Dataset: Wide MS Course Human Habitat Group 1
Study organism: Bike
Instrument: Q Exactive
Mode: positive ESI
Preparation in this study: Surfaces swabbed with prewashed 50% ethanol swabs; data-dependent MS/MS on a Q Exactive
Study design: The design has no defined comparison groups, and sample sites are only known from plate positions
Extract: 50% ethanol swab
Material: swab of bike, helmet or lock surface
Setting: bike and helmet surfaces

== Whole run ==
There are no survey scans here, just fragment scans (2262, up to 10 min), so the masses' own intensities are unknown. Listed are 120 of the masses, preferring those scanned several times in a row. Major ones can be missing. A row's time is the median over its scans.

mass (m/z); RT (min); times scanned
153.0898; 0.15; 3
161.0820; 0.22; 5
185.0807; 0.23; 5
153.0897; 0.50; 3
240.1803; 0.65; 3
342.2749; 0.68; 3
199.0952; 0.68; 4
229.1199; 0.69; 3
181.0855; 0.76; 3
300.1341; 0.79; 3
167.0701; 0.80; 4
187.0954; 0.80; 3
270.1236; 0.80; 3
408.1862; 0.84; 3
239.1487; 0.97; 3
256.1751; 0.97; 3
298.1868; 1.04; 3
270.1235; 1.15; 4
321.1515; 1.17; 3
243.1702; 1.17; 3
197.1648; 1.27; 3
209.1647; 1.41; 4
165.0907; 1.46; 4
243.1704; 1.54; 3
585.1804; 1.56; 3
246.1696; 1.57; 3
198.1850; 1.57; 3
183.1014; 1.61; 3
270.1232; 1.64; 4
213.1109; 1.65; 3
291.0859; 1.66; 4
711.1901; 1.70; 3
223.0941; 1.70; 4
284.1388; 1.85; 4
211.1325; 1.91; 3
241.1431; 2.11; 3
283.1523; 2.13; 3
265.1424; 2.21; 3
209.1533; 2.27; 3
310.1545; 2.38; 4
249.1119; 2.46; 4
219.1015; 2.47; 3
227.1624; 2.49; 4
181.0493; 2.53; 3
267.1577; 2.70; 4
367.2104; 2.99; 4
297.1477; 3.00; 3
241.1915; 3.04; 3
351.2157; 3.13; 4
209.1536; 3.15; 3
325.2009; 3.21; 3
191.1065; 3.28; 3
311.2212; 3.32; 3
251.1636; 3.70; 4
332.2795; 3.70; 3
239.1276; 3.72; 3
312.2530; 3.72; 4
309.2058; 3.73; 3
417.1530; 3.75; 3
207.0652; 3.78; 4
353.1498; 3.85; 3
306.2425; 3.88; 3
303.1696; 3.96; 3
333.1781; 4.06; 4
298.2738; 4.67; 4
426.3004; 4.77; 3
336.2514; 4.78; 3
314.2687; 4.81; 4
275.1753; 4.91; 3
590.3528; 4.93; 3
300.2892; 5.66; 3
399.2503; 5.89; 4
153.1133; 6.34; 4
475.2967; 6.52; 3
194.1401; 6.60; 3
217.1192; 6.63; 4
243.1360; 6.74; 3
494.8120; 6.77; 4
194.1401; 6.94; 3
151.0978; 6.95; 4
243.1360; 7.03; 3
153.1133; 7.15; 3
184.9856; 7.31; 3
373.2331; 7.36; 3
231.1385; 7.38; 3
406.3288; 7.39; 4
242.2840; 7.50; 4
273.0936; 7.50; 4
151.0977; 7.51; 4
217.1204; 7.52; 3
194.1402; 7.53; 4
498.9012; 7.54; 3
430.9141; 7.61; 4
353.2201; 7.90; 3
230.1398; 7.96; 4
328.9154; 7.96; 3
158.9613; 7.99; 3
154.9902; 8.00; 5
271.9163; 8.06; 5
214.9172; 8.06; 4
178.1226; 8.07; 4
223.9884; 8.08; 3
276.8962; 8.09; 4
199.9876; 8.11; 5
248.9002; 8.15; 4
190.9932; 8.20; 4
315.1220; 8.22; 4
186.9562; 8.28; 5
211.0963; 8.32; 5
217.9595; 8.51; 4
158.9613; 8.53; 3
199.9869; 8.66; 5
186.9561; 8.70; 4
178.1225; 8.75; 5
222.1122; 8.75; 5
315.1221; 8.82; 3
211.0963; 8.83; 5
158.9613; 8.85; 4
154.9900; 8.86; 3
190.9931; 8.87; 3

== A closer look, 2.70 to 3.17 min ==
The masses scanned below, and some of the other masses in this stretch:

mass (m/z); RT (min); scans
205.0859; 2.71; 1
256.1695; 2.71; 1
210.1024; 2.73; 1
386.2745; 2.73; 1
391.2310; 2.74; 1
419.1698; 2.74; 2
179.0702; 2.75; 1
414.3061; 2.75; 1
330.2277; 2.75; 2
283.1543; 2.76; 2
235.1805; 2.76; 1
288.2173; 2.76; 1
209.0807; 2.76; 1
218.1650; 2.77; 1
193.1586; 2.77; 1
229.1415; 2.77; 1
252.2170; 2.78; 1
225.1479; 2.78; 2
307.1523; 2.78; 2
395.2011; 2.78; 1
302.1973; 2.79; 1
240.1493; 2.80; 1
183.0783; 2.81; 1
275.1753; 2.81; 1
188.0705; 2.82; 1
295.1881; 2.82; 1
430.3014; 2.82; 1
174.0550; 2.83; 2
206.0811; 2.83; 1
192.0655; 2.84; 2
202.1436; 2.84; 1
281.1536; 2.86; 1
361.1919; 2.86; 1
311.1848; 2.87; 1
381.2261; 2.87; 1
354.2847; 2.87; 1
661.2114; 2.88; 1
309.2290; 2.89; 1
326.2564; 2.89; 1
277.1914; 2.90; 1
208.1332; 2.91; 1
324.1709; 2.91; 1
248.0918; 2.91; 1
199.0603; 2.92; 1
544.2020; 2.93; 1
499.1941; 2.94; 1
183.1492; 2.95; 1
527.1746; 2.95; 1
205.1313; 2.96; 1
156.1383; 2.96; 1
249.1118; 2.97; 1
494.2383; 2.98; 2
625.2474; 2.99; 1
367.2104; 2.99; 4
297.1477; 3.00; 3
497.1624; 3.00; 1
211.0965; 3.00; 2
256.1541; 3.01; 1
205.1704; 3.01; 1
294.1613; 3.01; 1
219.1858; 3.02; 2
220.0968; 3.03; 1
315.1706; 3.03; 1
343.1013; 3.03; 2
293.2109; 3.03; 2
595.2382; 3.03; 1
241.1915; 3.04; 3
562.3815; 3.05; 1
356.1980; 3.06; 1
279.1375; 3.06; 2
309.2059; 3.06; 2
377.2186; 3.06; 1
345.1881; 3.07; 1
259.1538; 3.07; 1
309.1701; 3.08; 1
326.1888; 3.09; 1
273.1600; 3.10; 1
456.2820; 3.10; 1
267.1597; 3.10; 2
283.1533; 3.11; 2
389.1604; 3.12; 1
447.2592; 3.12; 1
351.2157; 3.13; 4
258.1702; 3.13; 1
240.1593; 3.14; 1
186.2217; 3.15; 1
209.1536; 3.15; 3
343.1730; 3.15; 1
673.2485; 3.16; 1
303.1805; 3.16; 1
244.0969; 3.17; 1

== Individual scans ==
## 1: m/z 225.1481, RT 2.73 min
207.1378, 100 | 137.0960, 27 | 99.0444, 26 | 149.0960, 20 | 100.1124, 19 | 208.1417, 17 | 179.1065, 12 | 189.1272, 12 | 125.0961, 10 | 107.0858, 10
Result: Ion formula C13H21O3+; adduct and structure open.
Fragment ions: 99.0444 = C5H7O2+; 107.0858 = C8H11+; 125.0961 = C8H13O+; 137.0960 = C9H13O+ (loss of C4H8O2); 149.0960 = C10H13O+ (loss of C3H8O2); 179.1065 = C11H15O2+ (loss of C2H6O); 189.1272 = C13H17O+ (loss of 2 H2O); 207.1378 = C13H19O2+ (loss of H2O)

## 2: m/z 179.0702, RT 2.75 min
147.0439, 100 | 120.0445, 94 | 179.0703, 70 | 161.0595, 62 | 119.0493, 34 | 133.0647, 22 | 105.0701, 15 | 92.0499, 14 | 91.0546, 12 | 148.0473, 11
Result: Likely Coniferyl aldehyde, COc1cc(C=CC=O)ccc1O or a close isomer (C10H10O3, [M+H]+). Class: Phenols.
Possible structures for C10H10O3 [M+H]+ (probability): Coniferyl aldehyde, COc1cc(C=CC=O)ccc1O: 0.46; 3-(3-hydroxy-4-methoxyphenyl)prop-2-enal, COc1ccc(C=CC=O)cc1O: 0.07; 3-(2-hydroxy-3-methoxyphenyl)prop-2-enal, COc1cccc(C=CC=O)c1O: 0.04; not listed: 0.43
Fragment ions: 91.0546 = C7H7+ (loss of C3H4O3); 105.0701 = C8H9+ (loss of C2H2O3); 119.0493 = C8H7O+ (loss of C2H4O2); 133.0647 = C9H9O+ (loss of CH2O2); 147.0439 = C9H7O2+ (loss of CH4O); 161.0595 = C10H9O2+ (loss of H2O); 179.0703 = C10H11O3+ precursor

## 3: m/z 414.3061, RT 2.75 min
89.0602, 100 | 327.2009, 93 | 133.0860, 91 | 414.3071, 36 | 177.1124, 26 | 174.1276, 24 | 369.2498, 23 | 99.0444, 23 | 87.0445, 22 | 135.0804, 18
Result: Tentative composition C19H44NO8+.
Fragment ions: 87.0445 = C4H7O2+; 89.0602 = C4H9O2+; 99.0444 = C5H7O2+; 133.0860 = C6H13O3+; 135.0804 = C9H11O+; 174.1276 = C12H16N+; 177.1124 = C8H17O4+; 327.2009 = C14H31O8+ (loss of C5H13N); 369.2498 = C17H37O8+ (loss of C2H7N); 414.3071 = C19H44NO8+ precursor

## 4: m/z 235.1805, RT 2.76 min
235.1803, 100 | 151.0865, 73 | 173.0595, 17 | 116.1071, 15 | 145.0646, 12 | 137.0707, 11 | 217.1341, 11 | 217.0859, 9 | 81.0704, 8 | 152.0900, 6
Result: Tentative composition C14H23N2O+.
Fragment ions: 81.0704 = C6H9+; 116.1071 = C6H14NO+; 137.0707 = C7H9N2O+ (loss of C7H14); 151.0865 = C8H11N2O+ (loss of C6H12); 235.1803 = C14H23N2O+ precursor

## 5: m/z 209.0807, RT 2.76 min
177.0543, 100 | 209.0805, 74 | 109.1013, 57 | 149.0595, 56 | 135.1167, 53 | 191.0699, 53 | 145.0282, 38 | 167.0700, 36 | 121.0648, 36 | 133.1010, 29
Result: Ion formula C11H13O4+; adduct and structure open.
Fragment ions: 109.1013 = C8H13+ (loss of C3O4); 121.0648 = C8H9O+ (loss of C3H4O3); 145.0282 = C9H5O2+; 149.0595 = C9H9O2+ (loss of C2H4O2); 167.0700 = C9H11O3+ (loss of C2H2O); 177.0543 = C10H9O3+ (loss of CH4O); 191.0699 = C11H11O3+ (loss of H2O); 209.0805 = C11H13O4+ precursor

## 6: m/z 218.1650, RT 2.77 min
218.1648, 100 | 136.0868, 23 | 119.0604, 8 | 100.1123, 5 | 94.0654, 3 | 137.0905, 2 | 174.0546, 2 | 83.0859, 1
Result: [M+H]+ of C13H19N3; a weak lead is 2-cyclohexyl-1-phenylguanidine, NC(=NC1CCCCC1)Nc1ccccc1 or something close to it.
Possible structures for C13H19N3 [M+H]+ (probability): 2-cyclohexyl-1-phenylguanidine, NC(=NC1CCCCC1)Nc1ccccc1: 0.35; not listed: 0.65
Fragment ions: 83.0859 = C6H11+; 94.0654 = C6H8N+; 100.1123 = C6H14N+; 119.0604 = C7H7N2+ (loss of C6H13N); 136.0868 = C7H10N3+ (loss of C6H10); 218.1648 = C13H20N3+ precursor

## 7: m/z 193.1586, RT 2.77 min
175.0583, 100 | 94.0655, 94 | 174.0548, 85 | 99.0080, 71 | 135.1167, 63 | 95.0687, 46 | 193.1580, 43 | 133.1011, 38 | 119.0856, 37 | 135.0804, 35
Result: Likely formula C13H20O ([M+H]+, ion C13H21O+). Some main peaks are unassigned, so the spectrum may be mixed.

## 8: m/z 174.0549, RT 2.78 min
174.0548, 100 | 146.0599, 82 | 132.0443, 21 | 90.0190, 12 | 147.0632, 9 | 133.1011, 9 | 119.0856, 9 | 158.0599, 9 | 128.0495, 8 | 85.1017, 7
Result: Likely formula C10H7NO2 ([M+H]+, ion C10H8NO2+).
Fragment ions: 128.0495 = C9H6N+ (loss of CH2O2); 132.0443 = C8H6NO+ (loss of C2H2O); 146.0599 = C9H8NO+ (loss of CO); 174.0548 = C10H8NO2+ precursor

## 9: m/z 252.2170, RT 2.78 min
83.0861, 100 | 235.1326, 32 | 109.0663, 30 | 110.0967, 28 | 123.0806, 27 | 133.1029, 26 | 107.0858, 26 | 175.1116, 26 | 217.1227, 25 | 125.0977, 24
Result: No confident match or formula.

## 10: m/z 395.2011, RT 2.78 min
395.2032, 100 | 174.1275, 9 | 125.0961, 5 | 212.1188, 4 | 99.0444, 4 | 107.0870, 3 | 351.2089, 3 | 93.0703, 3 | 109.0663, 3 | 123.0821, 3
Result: Small ions: 174.1275 C12H16N+, 125.0961 C8H13O+, 99.0444 C5H7O2+, 93.0703 C7H9+.

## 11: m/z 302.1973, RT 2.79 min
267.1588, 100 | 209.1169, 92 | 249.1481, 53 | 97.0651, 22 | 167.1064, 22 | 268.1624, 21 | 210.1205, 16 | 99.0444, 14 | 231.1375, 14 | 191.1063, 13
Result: Likely formula C15H24O5 ([M+NH4]+, ion C15H28NO5+).
Fragment ions: 97.0651 = C6H9O+; 99.0444 = C5H7O2+; 167.1064 = C10H15O2+; 191.1063 = C12H15O2+; 209.1169 = C12H17O3+; 231.1375 = C15H19O2+; 249.1481 = C15H21O3+ (loss of 2 H2O + NH3); 267.1588 = C15H23O4+ (loss of H2O + NH3)

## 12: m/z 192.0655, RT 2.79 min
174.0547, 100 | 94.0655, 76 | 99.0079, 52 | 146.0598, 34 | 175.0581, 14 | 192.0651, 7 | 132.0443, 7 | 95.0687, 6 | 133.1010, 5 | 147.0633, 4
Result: Likely formula C10H9NO3 ([M+H]+, ion C10H10NO3+).
Fragment ions: 94.0655 = C6H8N+ (loss of C4H2O3); 99.0079 = C4H3O3+ (loss of C6H7N); 132.0443 = C8H6NO+ (loss of C2H4O2); 146.0598 = C9H8NO+ (loss of CH2O2); 174.0547 = C10H8NO2+ (loss of H2O); 192.0651 = C10H10NO3+ precursor

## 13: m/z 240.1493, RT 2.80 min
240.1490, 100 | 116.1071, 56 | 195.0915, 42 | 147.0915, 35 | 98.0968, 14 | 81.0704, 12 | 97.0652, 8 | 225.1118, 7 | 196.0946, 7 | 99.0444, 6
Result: Tentative composition C15H18N3+.
Possible structures for C15H17N3 [M+H]+ (probability): CN(C)CC1CC1c1c[nH]c2ccc(C#N)cc12: 0.12; 1,1-dimethyl-2,3-diphenylguanidine, CN(C)C(=Nc1ccccc1)Nc1ccccc1: 0.07; CN(C)C1CCc2[nH]c3ccc(C#N)cc3c2C1 (in silico): 0.03; not listed: 0.78
Fragment ions: 81.0704 = C6H9+; 98.0968 = C6H12N+; 147.0915 = C9H11N2+ (loss of C6H7N); 195.0915 = C13H11N2+ (loss of C2H7N); 240.1490 = C15H18N3+ precursor

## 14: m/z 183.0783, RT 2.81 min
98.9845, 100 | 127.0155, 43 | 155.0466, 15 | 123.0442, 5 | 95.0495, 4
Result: [M+H]+ of C6H15O4P: Triethyl phosphate, CCOP(=O)(OCC)OCC. Class: Organic phosphoric acids and derivatives.
Possible structures for C6H15O4P [M+H]+ (probability): Triethyl phosphate, CCOP(=O)(OCC)OCC: 0.97; not listed: 0.03
Fragment ions: 95.0495 = C6H7O+; 98.9845 = H4O4P+ (loss of C6H12); 127.0155 = C2H8O4P+ (loss of C4H8); 155.0466 = C4H12O4P+ (loss of C2H4)

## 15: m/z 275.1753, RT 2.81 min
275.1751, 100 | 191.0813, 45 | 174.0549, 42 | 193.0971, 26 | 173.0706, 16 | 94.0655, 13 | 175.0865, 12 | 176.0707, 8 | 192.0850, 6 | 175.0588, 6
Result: Tentative formulas, best first: C16H23N2O2+, score 0.57. If right, neutral C16H22N2O2, [M+H]+. Under C16H23N2O2+: assigned ions: 193.0971 C10H13N2O2+, 191.0813 C10H11N2O2+, 176.0707 C10H10NO2+, 175.0865 C10H11N2O+, 174.0549 C10H8NO2+, 173.0706 C10H9N2O+, 94.0655 C6H8N+.

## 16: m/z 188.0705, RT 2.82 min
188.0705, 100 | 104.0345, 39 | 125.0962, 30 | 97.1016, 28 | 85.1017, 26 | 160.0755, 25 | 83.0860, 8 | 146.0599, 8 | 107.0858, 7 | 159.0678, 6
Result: Tentative composition C11H10NO2+.

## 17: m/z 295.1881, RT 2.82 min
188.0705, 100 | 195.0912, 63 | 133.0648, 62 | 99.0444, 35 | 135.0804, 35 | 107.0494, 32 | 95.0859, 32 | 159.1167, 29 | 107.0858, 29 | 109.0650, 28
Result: Small ions: 99.0444 C5H7O2+, 95.0859 C7H11+.

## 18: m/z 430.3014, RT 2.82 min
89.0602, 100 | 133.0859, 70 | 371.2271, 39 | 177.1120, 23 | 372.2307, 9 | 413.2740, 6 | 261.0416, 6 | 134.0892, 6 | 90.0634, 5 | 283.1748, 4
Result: Likely formula C19H40O9 ([M+NH4]+, ion C19H44NO9+). Class: Organooxygen compounds.
Possible structures for C19H40O9 [M+NH4]+ (probability): CC(CO)OCC(C)OCC(C)OCCOCCOCCOCCOCCO (in silico): 0.15; CCCOCCOCCOCCOCCOCCOCCOCCOCCO: 0.07; CC(C)OCCOCCOCCOCCOCCOCCOCCOCCO: 0.04; CC(O)COC(C)COC(C)COCCOCCOCCOCCOCCO (in silico): 0.03; not listed: 0.71
Fragment ions: 89.0602 = C4H9O2+; 133.0859 = C6H13O3+; 177.1120 = C8H17O4+; 283.1748 = C12H27O7+; 371.2271 = C16H35O9+ (loss of C3H9N); 413.2740 = C19H41O9+ (loss of NH3)

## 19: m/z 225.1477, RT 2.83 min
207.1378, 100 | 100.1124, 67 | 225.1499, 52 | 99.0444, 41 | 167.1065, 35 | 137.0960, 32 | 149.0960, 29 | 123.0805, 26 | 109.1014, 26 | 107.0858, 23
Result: Likely formula C13H20O3 ([M+H]+, ion C13H21O3+).
Fragment ions: 99.0444 = C5H7O2+; 107.0858 = C8H11+; 109.1014 = C8H13+; 123.0805 = C8H11O+; 137.0960 = C9H13O+ (loss of C4H8O2); 149.0960 = C10H13O+ (loss of C3H8O2); 167.1065 = C10H15O2+ (loss of C3H6O); 207.1378 = C13H19O2+ (loss of H2O); 225.1499 = C13H21O3+ precursor

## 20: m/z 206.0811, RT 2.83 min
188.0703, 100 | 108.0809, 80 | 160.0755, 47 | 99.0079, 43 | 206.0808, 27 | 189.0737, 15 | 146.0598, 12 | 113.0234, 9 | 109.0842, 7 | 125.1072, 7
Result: Likely formula C11H11NO3 ([M+H]+, ion C11H12NO3+).
Possible structures for C11H11NO3 [M+H]+ (probability): 4-(4-methylanilino)-4-oxobut-2-enoic acid, Cc1ccc(NC(=O)C=CC(=O)O)cc1: 0.07; 4-(3-methylanilino)-4-oxobut-2-enoic acid, Cc1cccc(NC(=O)C=CC(=O)O)c1: 0.04; 4-(2-methylanilino)-4-oxobut-2-enoic acid, Cc1ccccc1NC(=O)C=CC(=O)O: 0.03; not listed: 0.86
Fragment ions: 99.0079 = C4H3O3+; 108.0809 = C7H10N+ (loss of C4H2O3); 113.0234 = C5H5O3+ (loss of C6H7N); 146.0598 = C9H8NO+ (loss of C2H4O2); 160.0755 = C10H10NO+ (loss of CH2O2); 188.0703 = C11H10NO2+ (loss of H2O); 206.0808 = C11H12NO3+ precursor

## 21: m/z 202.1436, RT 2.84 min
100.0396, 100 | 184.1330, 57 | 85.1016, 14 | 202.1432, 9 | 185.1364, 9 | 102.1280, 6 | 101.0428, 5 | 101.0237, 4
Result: Likely formula C10H19NO3 ([M+H]+, ion C10H20NO3+). Class: Fatty Acyls.
Fragment ions: 85.1016 = C6H13+; 100.0396 = C4H6NO2+; 102.1280 = C6H16N+; 184.1330 = C10H18NO2+ (loss of H2O); 202.1432 = C10H20NO3+ precursor

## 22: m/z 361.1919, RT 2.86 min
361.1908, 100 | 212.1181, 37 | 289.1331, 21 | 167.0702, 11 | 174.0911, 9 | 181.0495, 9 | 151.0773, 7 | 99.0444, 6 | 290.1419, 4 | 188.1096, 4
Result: Small ions: 99.0444 C5H7O2+.

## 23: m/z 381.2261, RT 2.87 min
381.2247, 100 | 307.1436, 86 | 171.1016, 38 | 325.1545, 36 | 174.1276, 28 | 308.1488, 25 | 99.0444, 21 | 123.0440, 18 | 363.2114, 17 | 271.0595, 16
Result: Small ions: 174.1276 C12H16N+, 171.1016 C9H15O3+, 123.0440 C7H7O2+, 99.0444 C5H7O2+.

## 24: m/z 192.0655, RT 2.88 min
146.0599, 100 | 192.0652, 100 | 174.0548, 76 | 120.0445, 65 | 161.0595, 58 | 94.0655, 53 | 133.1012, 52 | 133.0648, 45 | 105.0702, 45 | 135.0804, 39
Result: Likely formula C10H9NO3 ([M+H]+, ion C10H10NO3+).
Possible structures for C10H9NO3 [M+H]+ (probability): 4-anilino-4-oxobut-2-enoic acid, O=C(O)C=CC(=O)Nc1ccccc1: 0.24; not listed: 0.76
Fragment ions: 94.0655 = C6H8N+ (loss of C4H2O3); 105.0702 = C8H9+ (loss of C2HNO3); 120.0445 = C7H6NO+ (loss of C3H4O2); 133.0648 = C9H9O+ (loss of CHNO2); 146.0599 = C9H8NO+ (loss of CH2O2); 174.0548 = C10H8NO2+ (loss of H2O); 192.0652 = C10H10NO3+ precursor

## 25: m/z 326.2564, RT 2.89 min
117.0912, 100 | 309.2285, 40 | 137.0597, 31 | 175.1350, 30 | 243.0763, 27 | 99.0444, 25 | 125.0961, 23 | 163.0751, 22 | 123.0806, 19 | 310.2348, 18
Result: Small ions: 125.0961 C8H13O+, 123.0806 C8H11O+, 117.0912 C6H13O2+, 99.0444 C5H7O2+.

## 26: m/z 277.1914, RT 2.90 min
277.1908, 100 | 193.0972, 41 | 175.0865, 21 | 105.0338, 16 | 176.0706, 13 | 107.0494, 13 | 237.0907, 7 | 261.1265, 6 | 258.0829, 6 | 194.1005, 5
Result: Small ions: 107.0494 C7H7O+. Tentative formulas, best first: C16H25N2O2+, score 0.29.

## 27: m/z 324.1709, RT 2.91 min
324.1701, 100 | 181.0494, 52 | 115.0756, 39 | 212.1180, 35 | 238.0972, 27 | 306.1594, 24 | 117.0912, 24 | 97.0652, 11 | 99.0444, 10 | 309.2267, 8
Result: Losses from the precursor: H2O to 306.1594. Small ions: 117.0912 C6H13O2+, 115.0756 C6H11O2+, 99.0444 C5H7O2+, 97.0652 C6H9O+.

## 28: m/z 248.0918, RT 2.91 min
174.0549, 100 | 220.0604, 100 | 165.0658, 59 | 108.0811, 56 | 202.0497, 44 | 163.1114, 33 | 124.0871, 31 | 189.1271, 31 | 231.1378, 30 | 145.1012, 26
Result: Losses from the precursor: C2H4 to 220.0604, C2H6O to 202.0497. Small ions: 145.1012 C11H13+, 124.0871 C6H10N3+, 108.0811 C7H10N+.

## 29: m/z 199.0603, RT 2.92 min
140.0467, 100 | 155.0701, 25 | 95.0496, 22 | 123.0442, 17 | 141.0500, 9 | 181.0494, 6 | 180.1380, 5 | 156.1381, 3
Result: Tentative: Syringic acid (C9H10O5, [M+H]+), COc1cc(C(=O)O)cc(OC)c1O, or a close isomer. (Benzenoids > Benzene and substituted derivatives).
Fragment ions: 95.0496 = C6H7O+; 123.0442 = C7H7O2+ (loss of C2H4O3); 140.0467 = C7H8O3+•; 155.0701 = C8H11O3+ (loss of CO2); 181.0494 = C9H9O4+ (loss of H2O)

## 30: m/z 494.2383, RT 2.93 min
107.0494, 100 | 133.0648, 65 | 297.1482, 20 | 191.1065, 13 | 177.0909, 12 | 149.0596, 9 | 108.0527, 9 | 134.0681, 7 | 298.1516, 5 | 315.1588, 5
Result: Putatively 1,7-bis(4-hydroxyphenyl)-5-[(2R,3R,4S,5S,6R)-3,4,5-trihydroxy-6-(hydroxymethyl)oxan-2-yl]oxyheptan-3-one (C25H32O9, [M+NH4]+): O=C(CCc1ccc(O)cc1)CC(CCc1ccc(O)cc1)OC1OC(CO)C(O)C(O)C1O No standard was run, so an isomer is possible. Compound class: Diarylheptanoids.
Fragment ions: 107.0494 = C7H7O+; 133.0648 = C9H9O+; 149.0596 = C9H9O2+; 177.0909 = C11H13O2+; 191.1065 = C12H15O2+; 297.1482 = C19H21O3+; 315.1588 = C19H23O4+

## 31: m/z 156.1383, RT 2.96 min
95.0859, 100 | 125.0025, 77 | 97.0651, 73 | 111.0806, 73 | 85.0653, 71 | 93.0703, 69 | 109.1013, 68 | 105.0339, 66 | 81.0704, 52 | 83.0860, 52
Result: Ion formula C9H18NO+; adduct and structure open.

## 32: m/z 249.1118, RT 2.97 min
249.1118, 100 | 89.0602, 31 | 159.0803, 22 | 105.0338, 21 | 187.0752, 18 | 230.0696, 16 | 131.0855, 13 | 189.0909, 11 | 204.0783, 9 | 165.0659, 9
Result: Ion formula C14H17O4+; adduct and structure open.
Fragment ions: 105.0338 = C7H5O+; 131.0855 = C10H11+; 159.0803 = C11H11O+ (loss of C3H6O3); 187.0752 = C12H11O2+ (loss of C2H6O2); 189.0909 = C12H13O2+ (loss of C2H4O2); 204.0783 = C12H12O3+•; 249.1118 = C14H17O4+ precursor

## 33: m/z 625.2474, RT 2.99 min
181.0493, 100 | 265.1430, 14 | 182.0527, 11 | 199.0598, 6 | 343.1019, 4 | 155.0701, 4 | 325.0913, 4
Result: [M+H]+ of C30H40O14; a weak lead is COc1cc(C(=O)OCC2OC(OC3CC4(C)COC(C)(C3)C4(O)C=CC(C)=CC(=O)O)C(O)C(O)C2O)cc(OC)c1O or something close to it. Class: Tannins.
Fragment ions: 181.0493 = C9H9O4+; 199.0598 = C9H11O5+; 265.1430 = C15H21O4+; 343.1019 = C15H19O9+

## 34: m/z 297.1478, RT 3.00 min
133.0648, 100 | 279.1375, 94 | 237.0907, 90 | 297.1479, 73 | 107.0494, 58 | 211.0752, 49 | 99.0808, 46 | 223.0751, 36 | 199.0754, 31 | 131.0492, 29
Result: Likely formula C19H20O3 ([M+H]+, ion C19H21O3+).
Fragment ions: 99.0808 = C6H11O+; 107.0494 = C7H7O+; 131.0492 = C9H7O+; 133.0648 = C9H9O+; 199.0754 = C13H11O2+ (loss of C6H10O); 211.0752 = C14H11O2+ (loss of C5H10O); 223.0751 = C15H11O2+ (loss of C4H10O); 237.0907 = C16H13O2+ (loss of C3H8O); 279.1375 = C19H19O2+ (loss of H2O); 297.1479 = C19H21O3+ precursor

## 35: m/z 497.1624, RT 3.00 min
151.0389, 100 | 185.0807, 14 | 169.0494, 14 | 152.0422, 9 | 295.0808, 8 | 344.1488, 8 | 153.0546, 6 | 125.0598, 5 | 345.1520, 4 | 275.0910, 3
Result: [M+H]+ of C23H28O12; a weak lead is COc1cc(C(=O)OCC2OC(Oc3cc(OC)c(OC)c(OC)c3)C(O)C(O)C2O)ccc1O or something close to it. Class: Tannins.
Fragment ions: 125.0598 = C7H9O2+; 151.0389 = C8H7O3+; 153.0546 = C8H9O3+; 169.0494 = C8H9O4+; 185.0807 = C9H13O4+; 295.0808 = C14H15O7+

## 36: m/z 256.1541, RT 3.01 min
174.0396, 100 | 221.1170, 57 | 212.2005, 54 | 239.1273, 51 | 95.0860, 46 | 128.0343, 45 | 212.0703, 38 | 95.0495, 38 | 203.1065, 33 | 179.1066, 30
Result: Ion formula C13H22NO4+; adduct and structure open.
Fragment ions: 95.0495 = C6H7O+; 95.0860 = C7H11+; 179.1066 = C11H15O2+ (loss of C2H7NO2); 203.1065 = C13H15O2+ (loss of 2 H2O + NH3); 221.1170 = C13H17O3+ (loss of H2O + NH3); 239.1273 = C13H19O4+ (loss of NH3)

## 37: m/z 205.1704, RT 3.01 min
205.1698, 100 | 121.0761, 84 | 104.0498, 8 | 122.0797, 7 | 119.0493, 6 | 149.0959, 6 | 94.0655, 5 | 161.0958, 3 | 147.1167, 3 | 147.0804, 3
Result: Small ions: 121.0761 C7H9N2+, 104.0498 C7H6N+, 94.0655 C6H8N+. Tentative formulas, best first: C13H21N2+, score 0.44.

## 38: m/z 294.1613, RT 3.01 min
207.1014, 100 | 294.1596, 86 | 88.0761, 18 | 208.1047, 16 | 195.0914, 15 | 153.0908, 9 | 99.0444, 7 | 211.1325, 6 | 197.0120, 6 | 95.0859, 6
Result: Small ions: 95.0859 C7H11+, 88.0761 C4H10NO+.

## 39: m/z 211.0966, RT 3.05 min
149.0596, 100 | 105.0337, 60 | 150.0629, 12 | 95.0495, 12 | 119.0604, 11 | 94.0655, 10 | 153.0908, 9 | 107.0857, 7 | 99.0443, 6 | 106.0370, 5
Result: Likely 2-(2-Hydroxyethoxy)ethyl benzoate, O=C(OCCOCCO)c1ccccc1 (C11H14O4, [M+H]+). Class: Benzene and substituted derivatives.
Possible structures for C11H14O4 [M+H]+ (probability): 2-(2-Hydroxyethoxy)ethyl benzoate, O=C(OCCOCCO)c1ccccc1: 0.72; not listed: 0.28
Fragment ions: 95.0495 = C6H7O+; 99.0443 = C5H7O2+; 105.0337 = C7H5O+ benzoyl; 107.0857 = C8H11+; 149.0596 = C9H9O2+ (loss of C2H6O2); 153.0908 = C9H13O2+ (loss of C2H2O2)

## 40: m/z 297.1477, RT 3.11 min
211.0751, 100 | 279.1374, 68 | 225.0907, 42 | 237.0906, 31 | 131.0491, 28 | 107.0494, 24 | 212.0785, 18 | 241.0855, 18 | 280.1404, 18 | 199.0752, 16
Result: Likely formula C19H20O3 ([M+H]+, ion C19H21O3+).
Possible structures for C19H20O3 [M+H]+ (probability): Acerogenin L, O=C1CCCCc2ccc(cc2)Oc2cc(ccc2O)CC1: 0.06; Oc1ccc2cc1Oc1ccc(cc1)CCC(O)CCC=C2 (in silico): 0.04; not listed: 0.90
Fragment ions: 107.0494 = C7H7O+; 131.0491 = C9H7O+; 199.0752 = C13H11O2+ (loss of C6H10O); 211.0751 = C14H11O2+ (loss of C5H10O); 225.0907 = C15H13O2+ (loss of C4H8O); 237.0906 = C16H13O2+ (loss of C3H8O); 241.0855 = C15H13O3+ (loss of C4H8); 279.1374 = C19H19O2+ (loss of H2O)

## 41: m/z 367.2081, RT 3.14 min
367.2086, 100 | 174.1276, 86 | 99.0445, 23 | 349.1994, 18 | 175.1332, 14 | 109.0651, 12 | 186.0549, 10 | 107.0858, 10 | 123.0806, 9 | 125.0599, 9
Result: Tentative composition C18H32NaO6+. This scan alone may not settle the call.

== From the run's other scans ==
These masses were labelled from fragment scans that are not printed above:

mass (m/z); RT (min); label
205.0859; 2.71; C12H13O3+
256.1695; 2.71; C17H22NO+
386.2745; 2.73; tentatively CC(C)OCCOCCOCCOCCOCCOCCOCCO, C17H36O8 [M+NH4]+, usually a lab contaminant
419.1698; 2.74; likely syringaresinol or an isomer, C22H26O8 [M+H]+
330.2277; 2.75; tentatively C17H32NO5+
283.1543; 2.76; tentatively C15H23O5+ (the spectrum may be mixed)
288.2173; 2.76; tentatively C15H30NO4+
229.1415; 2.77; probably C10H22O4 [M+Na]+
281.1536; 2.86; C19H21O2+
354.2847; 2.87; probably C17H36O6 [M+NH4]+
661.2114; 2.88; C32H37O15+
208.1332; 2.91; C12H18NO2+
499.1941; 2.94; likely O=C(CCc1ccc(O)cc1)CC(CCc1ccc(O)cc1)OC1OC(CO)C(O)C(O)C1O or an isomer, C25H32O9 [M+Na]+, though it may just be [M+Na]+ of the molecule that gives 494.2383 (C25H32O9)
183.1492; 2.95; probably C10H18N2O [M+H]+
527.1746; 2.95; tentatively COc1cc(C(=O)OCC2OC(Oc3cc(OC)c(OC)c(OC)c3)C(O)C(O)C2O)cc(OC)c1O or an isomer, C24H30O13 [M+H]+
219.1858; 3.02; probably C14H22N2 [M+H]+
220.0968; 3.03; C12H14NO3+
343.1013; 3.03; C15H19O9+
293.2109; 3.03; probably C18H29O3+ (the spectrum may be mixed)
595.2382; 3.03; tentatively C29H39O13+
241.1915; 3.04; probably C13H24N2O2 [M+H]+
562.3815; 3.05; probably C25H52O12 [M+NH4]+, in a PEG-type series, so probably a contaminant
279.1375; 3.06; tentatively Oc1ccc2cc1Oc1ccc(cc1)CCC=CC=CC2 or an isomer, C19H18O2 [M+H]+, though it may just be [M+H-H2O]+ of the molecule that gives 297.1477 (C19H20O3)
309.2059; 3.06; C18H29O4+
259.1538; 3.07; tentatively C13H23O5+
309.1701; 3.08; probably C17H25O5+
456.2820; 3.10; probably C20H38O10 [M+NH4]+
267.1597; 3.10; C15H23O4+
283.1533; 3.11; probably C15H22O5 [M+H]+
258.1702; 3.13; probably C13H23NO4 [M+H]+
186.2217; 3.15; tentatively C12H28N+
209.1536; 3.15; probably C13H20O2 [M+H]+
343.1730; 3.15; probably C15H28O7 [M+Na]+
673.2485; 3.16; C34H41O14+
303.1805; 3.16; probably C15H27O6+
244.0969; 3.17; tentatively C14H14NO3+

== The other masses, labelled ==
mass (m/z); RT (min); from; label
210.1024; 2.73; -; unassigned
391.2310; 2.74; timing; probably [M+Na]+ of the molecule that gives 386.2745 (tentatively CC(C)OCCOCCOCCOCCOCCOCCOCCO), usually a lab contaminant
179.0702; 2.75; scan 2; likely Coniferyl aldehyde or an isomer, C10H10O3 [M+H]+
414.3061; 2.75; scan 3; tentatively C19H44NO8+
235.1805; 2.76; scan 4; tentatively C14H23N2O+
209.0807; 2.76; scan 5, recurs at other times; C11H13O4+ (perhaps background, or a peak's tail)
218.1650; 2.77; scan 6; tentatively 2-cyclohexyl-1-phenylguanidine or an isomer, C13H19N3 [M+H]+
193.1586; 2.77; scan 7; probably C13H20O [M+H]+ (the spectrum may be mixed)
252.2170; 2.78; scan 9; unassigned
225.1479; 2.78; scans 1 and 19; probably C13H20O3 [M+H]+
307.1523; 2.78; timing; probably [M+Na]+ of the molecule that gives 302.1973 (C15H24O5)
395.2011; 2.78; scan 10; unassigned
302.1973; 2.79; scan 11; probably C15H24O5 [M+NH4]+
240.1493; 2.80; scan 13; tentatively C15H18N3+
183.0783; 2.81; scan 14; Triethyl phosphate, C6H15O4P [M+H]+, usually a lab contaminant
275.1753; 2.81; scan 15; unassigned
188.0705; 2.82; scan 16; tentatively C11H10NO2+
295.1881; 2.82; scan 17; unassigned
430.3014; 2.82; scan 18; probably C19H40O9 [M+NH4]+, in a PEG-type series, so probably a contaminant
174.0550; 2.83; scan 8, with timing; probably [M+H-H2O]+ of the molecule that gives 192.0655 (C10H9NO3)
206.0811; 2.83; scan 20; probably C11H11NO3 [M+H]+
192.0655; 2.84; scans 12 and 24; probably C10H9NO3 [M+H]+
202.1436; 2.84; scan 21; probably C10H19NO3 [M+H]+
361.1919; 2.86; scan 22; unassigned
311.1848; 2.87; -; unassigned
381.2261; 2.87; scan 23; unassigned
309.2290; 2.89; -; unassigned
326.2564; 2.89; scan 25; unassigned
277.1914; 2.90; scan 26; unassigned
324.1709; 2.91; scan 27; unassigned
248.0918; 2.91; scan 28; unassigned
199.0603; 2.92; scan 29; tentatively Syringic acid or an isomer, C9H10O5 [M+H]+
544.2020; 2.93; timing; probably [M+NH4]+ of the molecule that gives 527.1746 (C24H30O13)
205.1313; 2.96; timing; probably [M+Na]+ of the molecule that gives 183.1492 (C10H18N2O)
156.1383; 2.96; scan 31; probably C9H18NO+
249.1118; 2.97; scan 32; C14H17O4+
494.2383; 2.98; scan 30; putatively 1,7-bis(4-hydroxyphenyl)-5-[(2R,3R,4S,5S,6R)-3,4,5-trihydroxy-6-(hydroxymethyl)oxan-2-yl]oxyheptan-3-one or an isomer, C25H32O9 [M+NH4]+
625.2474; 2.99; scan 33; tentatively COc1cc(C(=O)OCC2OC(OC3CC4(C)COC(C)(C3)C4(O)C=CC(C)=CC(=O)O)C(O)C(O)C2O)cc(OC)c1O or an isomer, C30H40O14 [M+H]+
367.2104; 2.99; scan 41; tentatively C18H32NaO6+
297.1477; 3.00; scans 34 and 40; probably C19H20O3 [M+H]+
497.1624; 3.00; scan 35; tentatively COc1cc(C(=O)OCC2OC(Oc3cc(OC)c(OC)c(OC)c3)C(O)C(O)C2O)ccc1O or an isomer, C23H28O12 [M+H]+
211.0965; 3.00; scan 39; likely 2-(2-Hydroxyethoxy)ethyl benzoate, C11H14O4 [M+H]+, usually a lab contaminant
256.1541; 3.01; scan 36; C13H22NO4+
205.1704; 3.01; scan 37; unassigned
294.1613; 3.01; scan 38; unassigned
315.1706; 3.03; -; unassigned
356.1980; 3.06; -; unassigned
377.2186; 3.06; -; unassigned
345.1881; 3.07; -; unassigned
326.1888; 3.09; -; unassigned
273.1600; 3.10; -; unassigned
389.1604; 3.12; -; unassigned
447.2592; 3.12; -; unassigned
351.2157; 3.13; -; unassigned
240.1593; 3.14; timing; probably [M+H-H2O]+ of the molecule that gives 258.1702 (C13H23NO4)

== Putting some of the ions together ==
- At 2.73 min, 2 masses probably come from one molecule, tentatively CC(C)OCCOCCOCCOCCOCCOCCOCCO (C17H36O8), usually a lab contaminant: 386.2745 [M+NH4]+ and 391.2310 [M+Na]+.
- At 2.79 min, 2 masses probably come from one molecule, C15H24O5: 302.1973 [M+NH4]+ and 307.1523 [M+Na]+.
- At 2.84 min, 2 masses probably come from one molecule, C10H9NO3: 192.0655 [M+H]+ and 174.0550 [M+H-H2O]+.
- At 2.95 min, 2 masses probably come from one molecule, C10H18N2O: 183.1492 [M+H]+ and 205.1313 [M+Na]+.
- At 2.95 min, 2 masses probably come from one molecule, tentatively COc1cc(C(=O)OCC2OC(Oc3cc(OC)c(OC)c(OC)c3)C(O)C(O)C2O)cc(OC)c1O or an isomer (C24H30O13): 527.1746 [M+H]+ and 544.2020 [M+NH4]+.
- At 3.13 min, 2 masses probably come from one molecule, C13H23NO4: 258.1702 [M+H]+ and 240.1593 [M+H-H2O]+.